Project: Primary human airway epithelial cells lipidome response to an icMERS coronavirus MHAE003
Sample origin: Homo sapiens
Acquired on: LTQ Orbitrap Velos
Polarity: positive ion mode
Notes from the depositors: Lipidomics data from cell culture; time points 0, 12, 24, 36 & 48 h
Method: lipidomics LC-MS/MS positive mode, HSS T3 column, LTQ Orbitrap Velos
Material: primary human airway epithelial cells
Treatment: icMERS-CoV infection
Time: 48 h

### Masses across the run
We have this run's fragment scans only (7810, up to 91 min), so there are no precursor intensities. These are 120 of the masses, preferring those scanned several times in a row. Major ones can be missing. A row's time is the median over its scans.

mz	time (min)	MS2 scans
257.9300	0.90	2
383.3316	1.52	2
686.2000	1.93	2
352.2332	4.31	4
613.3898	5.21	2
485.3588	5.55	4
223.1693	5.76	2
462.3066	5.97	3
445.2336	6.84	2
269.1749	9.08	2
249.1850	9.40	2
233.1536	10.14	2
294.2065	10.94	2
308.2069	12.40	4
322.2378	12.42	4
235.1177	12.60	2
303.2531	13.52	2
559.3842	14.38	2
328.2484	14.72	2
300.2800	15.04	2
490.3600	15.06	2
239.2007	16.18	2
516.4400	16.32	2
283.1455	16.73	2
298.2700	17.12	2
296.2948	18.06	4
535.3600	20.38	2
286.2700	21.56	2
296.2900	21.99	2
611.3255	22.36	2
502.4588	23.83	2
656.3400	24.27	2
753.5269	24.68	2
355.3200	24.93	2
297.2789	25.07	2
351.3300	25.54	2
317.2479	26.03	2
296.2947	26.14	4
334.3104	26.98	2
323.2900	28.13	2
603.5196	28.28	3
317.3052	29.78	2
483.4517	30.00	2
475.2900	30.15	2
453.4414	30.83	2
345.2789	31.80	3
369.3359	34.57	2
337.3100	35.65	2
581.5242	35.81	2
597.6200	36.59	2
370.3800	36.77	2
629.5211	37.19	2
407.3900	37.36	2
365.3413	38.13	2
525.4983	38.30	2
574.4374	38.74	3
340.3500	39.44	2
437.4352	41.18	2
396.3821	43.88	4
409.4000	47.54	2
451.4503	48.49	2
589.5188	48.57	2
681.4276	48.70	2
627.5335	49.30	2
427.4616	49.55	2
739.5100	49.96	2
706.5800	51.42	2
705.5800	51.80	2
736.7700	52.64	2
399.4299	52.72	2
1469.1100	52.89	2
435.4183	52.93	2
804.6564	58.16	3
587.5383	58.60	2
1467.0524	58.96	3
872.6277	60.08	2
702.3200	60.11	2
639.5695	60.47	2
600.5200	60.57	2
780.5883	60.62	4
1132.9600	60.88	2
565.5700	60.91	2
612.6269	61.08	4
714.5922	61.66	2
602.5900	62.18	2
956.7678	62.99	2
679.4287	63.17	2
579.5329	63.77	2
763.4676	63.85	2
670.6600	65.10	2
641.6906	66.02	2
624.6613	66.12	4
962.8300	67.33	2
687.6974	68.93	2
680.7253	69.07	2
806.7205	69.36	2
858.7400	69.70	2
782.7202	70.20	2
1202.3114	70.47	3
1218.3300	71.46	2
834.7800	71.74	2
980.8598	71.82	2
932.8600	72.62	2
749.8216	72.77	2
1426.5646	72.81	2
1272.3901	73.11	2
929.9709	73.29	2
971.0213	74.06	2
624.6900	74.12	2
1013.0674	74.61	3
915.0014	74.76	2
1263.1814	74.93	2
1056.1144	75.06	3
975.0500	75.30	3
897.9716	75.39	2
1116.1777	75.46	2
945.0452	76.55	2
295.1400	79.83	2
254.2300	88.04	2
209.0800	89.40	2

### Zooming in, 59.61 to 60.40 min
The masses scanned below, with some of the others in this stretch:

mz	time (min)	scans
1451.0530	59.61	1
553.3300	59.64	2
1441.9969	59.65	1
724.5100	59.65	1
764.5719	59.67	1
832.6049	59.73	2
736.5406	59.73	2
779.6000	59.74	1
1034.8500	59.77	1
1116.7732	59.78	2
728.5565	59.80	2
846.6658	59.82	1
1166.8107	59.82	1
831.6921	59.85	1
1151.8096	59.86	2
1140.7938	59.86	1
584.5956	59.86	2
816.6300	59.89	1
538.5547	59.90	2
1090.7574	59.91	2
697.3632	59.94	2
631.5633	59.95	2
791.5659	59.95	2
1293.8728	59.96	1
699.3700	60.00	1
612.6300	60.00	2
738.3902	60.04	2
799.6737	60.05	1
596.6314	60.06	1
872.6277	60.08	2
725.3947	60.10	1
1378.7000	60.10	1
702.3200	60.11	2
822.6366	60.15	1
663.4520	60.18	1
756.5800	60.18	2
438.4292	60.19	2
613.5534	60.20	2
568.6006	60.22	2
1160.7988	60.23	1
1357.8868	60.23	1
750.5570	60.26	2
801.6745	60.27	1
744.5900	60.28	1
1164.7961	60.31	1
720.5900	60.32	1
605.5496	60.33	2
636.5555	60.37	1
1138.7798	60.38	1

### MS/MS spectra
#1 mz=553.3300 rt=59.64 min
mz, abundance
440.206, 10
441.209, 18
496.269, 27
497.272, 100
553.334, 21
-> Tentative formulas, best first: C37H45O4+ 0.29. Mass differences fit C4H8 to 497.272.

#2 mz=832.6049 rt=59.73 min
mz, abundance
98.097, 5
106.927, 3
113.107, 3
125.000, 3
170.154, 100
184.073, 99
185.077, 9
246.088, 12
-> A weak lead: PS 39:1, C45H86NO10P, [M+H]+. This scan alone may not settle the call. (p = 0.70).
Peak assignments: 246.088: C10H17NO4P+; 184.073: C5H15NO4P+; 170.154: C10H20NO+; 98.097: C6H12N+

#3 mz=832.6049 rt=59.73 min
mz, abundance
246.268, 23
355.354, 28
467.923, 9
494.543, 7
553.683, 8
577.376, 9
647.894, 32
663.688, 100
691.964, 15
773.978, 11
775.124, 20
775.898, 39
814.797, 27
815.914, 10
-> Best ion formula, uncertain: C45H87NO10P+. This scan alone may not settle the call. Some main peaks are unassigned, so the spectrum may be mixed.

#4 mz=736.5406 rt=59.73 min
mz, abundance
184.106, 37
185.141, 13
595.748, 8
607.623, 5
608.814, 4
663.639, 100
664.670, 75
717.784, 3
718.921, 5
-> Best ion formula, uncertain: C51H71NNaO+. This scan alone may not settle the call. Some main peaks are unassigned, so the spectrum may be mixed.

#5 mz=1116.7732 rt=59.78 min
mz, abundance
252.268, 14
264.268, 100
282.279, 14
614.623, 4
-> [M+H-H2O]+ of C60H111NO18; a weak lead is iGb3Cer d18:1/24:1, CCCCCCCCC=CCCCCCCCCCCCCCC(=O)NC(COC1OC(CO)C(OC2OC(CO)C(O)C(OC3OC(CO)C(O)C(O)C3O)C2O)C(O)C1O)C(O)C=CCCCCCCCCCCCCC or something close to it. (p = 0.51). Class: Sphingolipids.
Peak assignments: 614.623: C42H80NO+; 282.279: C18H36NO+; 264.268: C18H34N+; 252.268: C17H34N+

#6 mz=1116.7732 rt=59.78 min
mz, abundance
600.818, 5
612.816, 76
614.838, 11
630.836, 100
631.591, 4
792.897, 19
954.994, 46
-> Best ion formula, uncertain: C60H110NO17+. This scan alone may not settle the call. Some main peaks are unassigned, so the spectrum may be mixed.

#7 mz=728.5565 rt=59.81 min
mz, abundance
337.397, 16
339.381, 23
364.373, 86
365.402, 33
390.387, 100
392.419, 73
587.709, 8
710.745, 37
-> The ion is C41H79NO7P+. This scan alone may not settle the call.

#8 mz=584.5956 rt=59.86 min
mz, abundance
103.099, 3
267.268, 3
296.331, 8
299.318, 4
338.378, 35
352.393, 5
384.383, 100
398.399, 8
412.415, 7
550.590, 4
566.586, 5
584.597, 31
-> Best ion formula, uncertain: C37H78NO3+. (p = 0.77).
Peak assignments: 584.597: C37H78NO3+ precursor; 566.586: C37H76NO2+ loss of H2O; 412.415: C26H54NO2+ loss of C11H24O; 398.399: C25H52NO2+ loss of C12H26O; 384.383: C24H50NO2+; 352.393: C24H50N+; 338.378: C23H48N+; 296.331: C20H42N+

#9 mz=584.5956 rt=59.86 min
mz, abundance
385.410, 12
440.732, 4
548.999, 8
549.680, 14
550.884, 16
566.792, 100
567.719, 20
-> Best ion formula, uncertain: C37H78NO3+. This scan alone may not settle the call. Some main peaks are unassigned, so the spectrum may be mixed.

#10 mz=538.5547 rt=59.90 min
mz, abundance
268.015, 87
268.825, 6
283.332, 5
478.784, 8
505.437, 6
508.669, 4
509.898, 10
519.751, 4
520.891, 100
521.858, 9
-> The ion is C35H72NO2+. This scan alone may not settle the call.

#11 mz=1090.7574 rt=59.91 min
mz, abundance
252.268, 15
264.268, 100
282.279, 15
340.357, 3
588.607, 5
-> [M+H-H2O]+ of C58H109NO18; a weak lead is CCCCCCCCCCCCCC=CC(O)C(COC1OC(COC2OC(CO)C(OC3OC(CO)C(O)C(O)C3O)C(O)C2O)C(O)C(O)C1O)NC(=O)CCCCCCCCCCCCCCCCCCCCC or something close to it. (p = 0.53). Class: Sphingolipids.
Peak assignments: 282.279: C18H36NO+; 264.268: C18H34N+; 252.268: C17H34N+
Possible structures for C58H109NO18 [M+H-H2O]+ (probability): CCCCCCCCCCCCCC=CC(O)C(COC1OC(CO)C(OC2OC(CO)C(OC3OC(CO)C(O)C(O)C3O)C(O)C2O)C(O)C1O)NC(=O)CCCCCCCCCCCCCCCCCCCCC: 0.05; CCCCCCCCCCCCCC=CC(O)C(COC1OC(COC2OC(CO)C(OC3OC(CO)C(O)C(O)C3O)C(O)C2O)C(O)C(O)C1O)NC(=O)CCCCCCCCCCCCCCCCCCCCC: 0.05; not listed: 0.90

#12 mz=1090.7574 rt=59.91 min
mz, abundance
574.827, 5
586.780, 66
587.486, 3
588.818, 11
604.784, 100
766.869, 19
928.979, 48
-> The ion is C58H108NO17+. This scan alone may not settle the call. Some main peaks are unassigned, so the spectrum may be mixed.

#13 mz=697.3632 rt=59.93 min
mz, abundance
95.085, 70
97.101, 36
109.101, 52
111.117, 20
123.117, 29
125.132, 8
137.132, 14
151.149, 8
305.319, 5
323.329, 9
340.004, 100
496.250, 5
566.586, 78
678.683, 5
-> Fragments with one fitting formula: 151.149 C11H19+, 137.132 C10H17+, 125.132 C9H17+, 123.117 C9H15+, 111.117 C8H15+, 109.101 C8H13+, 97.101 C7H13+, 95.085 C7H11+.

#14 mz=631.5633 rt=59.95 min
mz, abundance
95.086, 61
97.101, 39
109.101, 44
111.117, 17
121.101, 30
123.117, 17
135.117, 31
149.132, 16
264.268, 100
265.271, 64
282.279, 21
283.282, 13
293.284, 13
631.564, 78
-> Best ion formula, uncertain: C41H75O4+. This scan alone may not settle the call. (p = 0.78).
Peak assignments: 631.564: C41H75O4+ precursor; 293.284: C20H37O+; 149.132: C11H17+; 135.117: C10H15+; 123.117: C9H15+; 121.101: C9H13+; 111.117: C8H15+; 109.101: C8H13+; 97.101: C7H13+; 95.086: C7H11+

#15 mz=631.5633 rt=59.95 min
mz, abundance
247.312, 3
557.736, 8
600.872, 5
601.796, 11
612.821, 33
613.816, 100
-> Best ion formula, uncertain: C41H75O4+. This scan alone may not settle the call.

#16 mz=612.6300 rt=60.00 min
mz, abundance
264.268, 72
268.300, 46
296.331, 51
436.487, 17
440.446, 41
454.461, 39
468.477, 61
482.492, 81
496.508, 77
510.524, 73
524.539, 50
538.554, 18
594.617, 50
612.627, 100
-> Tentative formulas, best first: C39H82NO3+ 0.86. If right, neutral C39H81NO3, [M+H]+. Under C39H82NO3+: fragment formulas: 594.617 C39H80NO2+, 538.554 C35H72NO2+, 524.539 C34H70NO2+, 510.524 C33H68NO2+, 496.508 C32H66NO2+, 482.492 C31H64NO2+, 468.477 C30H62NO2+, 454.461 C29H60NO2+, 440.446 C28H58NO2+, 436.487 C30H62N+, 296.331 C20H42N+, 268.300 C18H38N+, 264.268 C18H34N+.

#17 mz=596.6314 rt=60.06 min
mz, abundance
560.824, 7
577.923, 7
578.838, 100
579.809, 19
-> Best ion formula, uncertain: C39H82NO2+. This scan alone may not settle the call.

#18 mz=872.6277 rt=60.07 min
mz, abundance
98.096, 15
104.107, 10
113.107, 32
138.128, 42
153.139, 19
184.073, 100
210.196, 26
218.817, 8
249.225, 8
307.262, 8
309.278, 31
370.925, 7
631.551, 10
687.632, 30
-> Likely the lipid PS 42:2 (C48H90NO10P, [M+H]+). (p = 0.74).
Peak assignments: 687.632: C45H83O4+ loss of C3H8NO6P; 631.551: C37H75O7+; 309.278: C20H37O2+; 307.262: C20H35O2+; 184.073: C5H15NO4P+; 138.128: C9H16N+; 104.107: C5H14NO+; 98.096: C6H12N+

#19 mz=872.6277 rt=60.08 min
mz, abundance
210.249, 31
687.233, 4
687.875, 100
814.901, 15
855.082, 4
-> Best ion formula, uncertain: C48H91NO10P+. This scan alone may not settle the call. Some main peaks are unassigned, so the spectrum may be mixed.

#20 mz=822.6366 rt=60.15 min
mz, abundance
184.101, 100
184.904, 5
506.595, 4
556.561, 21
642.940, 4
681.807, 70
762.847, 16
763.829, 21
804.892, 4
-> Ion C48H89NO7P+, likely [M+H]+ of C48H88NO7P; structure open. This scan alone may not settle the call. (p = 0.70)

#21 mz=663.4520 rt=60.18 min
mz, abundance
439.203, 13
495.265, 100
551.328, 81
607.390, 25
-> [M+H]+ of C42H63O4P, probably Tris(2,4-di-tert-butylphenyl)phosphate, CC(C)(C)c1ccc(OP(=O)(Oc2ccc(C(C)(C)C)cc2C(C)(C)C)Oc2ccc(C(C)(C)C)cc2C(C)(C)C)c(C(C)(C)C)c1. (p = 0.80). Class: Organic phosphoric acids and derivatives.
Peak assignments: 607.390: C38H56O4P+ loss of C4H8; 551.328: C34H48O4P+ loss of C8H16; 495.265: C30H40O4P+ loss of C12H24; 439.203: C26H32O4P+
Possible structures for C42H63O4P [M+H]+ (probability): Tris(2,4-di-tert-butylphenyl)phosphate, CC(C)(C)c1ccc(OP(=O)(Oc2ccc(C(C)(C)C)cc2C(C)(C)C)Oc2ccc(C(C)(C)C)cc2C(C)(C)C)c(C(C)(C)C)c1: 0.80; tris(3,5-ditert-butylphenyl) phosphate, CC(C)(C)c1cc(OP(=O)(Oc2cc(C(C)(C)C)cc(C(C)(C)C)c2)Oc2cc(C(C)(C)C)cc(C(C)(C)C)c2)cc(C(C)(C)C)c1: 0.04; not listed: 0.16

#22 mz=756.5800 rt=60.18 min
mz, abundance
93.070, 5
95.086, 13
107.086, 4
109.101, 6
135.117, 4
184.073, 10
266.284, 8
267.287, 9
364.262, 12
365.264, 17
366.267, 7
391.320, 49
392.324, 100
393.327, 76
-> Fragments with one fitting formula: 109.101 C8H13+, 95.086 C7H11+.

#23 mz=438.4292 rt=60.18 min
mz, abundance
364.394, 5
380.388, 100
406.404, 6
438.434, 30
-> Ion C28H56NO2+, likely [M+H]+ of C28H55NO2; structure open. (p = 0.71).
Peak assignments: 438.434: C28H56NO2+ precursor; 406.404: C27H52NO+ loss of CH4O; 380.388: C25H50NO+ loss of C3H6O; 364.394: C25H50N+ loss of C3H6O2

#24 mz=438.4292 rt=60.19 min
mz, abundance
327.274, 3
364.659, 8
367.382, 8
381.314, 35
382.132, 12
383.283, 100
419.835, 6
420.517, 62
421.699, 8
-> The ion is C28H56NO2+. This scan alone may not settle the call. Some main peaks are unassigned, so the spectrum may be mixed.

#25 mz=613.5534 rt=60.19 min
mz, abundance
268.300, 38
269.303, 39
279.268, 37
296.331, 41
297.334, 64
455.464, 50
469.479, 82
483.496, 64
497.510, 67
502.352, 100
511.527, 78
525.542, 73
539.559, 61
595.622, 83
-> No confident match or formula.

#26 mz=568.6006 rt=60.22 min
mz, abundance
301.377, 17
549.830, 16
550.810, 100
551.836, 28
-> The ion is C37H78NO2+. This scan alone may not settle the call.

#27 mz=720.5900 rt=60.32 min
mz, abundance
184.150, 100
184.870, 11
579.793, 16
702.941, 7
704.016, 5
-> Best ion formula, uncertain: C40H83NO7P+. This scan alone may not settle the call. Some main peaks are unassigned, so the spectrum may be mixed.

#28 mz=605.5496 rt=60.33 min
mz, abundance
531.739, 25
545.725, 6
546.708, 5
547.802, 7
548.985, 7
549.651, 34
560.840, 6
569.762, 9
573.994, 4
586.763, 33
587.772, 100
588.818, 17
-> The ion is C39H73O4+. This scan alone may not settle the call.

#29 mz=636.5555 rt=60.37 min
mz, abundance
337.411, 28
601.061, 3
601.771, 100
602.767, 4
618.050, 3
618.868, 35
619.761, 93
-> Likely inorganic or metal-containing ion. (p = 0.80)

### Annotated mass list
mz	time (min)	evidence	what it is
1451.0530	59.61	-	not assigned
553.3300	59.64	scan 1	not assigned
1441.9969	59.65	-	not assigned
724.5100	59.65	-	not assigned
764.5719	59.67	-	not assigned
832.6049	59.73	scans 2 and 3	tentatively PS 39:1, C45H86NO10P [M+H]+
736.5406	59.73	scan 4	tentatively C51H71NNaO+ (the spectrum may be mixed)
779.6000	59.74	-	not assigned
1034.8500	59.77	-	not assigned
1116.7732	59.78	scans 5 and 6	tentatively iGb3Cer d18:1/24:1 or an isomer, C60H111NO18 [M+H-H2O]+
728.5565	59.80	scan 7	probably C41H79NO7P+
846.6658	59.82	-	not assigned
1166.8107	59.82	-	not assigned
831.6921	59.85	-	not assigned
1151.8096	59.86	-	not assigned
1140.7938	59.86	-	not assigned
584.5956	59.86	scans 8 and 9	tentatively C37H78NO3+
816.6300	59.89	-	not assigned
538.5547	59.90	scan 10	probably C35H72NO2+
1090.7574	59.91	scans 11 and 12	tentatively CCCCCCCCCCCCCC=CC(O)C(COC1OC(COC2OC(CO)C(OC3OC(CO)C(O)C(O)C3O)C(O)C2O)C(O)C(O)C1O)NC(=O)CCCCCCCCCCCCCCCCCCCCC or an isomer, C58H109NO18 [M+H-H2O]+
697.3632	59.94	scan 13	not assigned
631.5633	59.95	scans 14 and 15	tentatively C41H75O4+
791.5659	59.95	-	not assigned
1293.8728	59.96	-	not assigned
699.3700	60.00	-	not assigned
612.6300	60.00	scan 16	not assigned
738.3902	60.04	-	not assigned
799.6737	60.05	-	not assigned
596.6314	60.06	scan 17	tentatively C39H82NO2+
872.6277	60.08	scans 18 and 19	likely PS 42:2, C48H90NO10P [M+H]+
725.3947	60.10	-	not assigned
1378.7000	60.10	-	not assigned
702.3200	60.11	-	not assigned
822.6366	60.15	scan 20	probably C48H88NO7P [M+H]+
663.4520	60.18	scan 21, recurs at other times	likely Tris(2,4-di-tert-butylphenyl)phosphate, C42H63O4P [M+H]+, usually a lab contaminant (perhaps background, or a peak's tail)
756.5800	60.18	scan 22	not assigned
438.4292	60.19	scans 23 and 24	probably C28H55NO2 [M+H]+
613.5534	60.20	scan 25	not assigned
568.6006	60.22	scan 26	probably C37H78NO2+
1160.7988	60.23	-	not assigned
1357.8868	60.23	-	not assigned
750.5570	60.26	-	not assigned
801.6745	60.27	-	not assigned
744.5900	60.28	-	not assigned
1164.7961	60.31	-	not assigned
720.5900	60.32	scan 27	tentatively C40H83NO7P+ (the spectrum may be mixed)
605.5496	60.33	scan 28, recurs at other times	probably C39H73O4+ (perhaps background, or a peak's tail)
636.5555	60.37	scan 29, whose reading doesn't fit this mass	not assigned
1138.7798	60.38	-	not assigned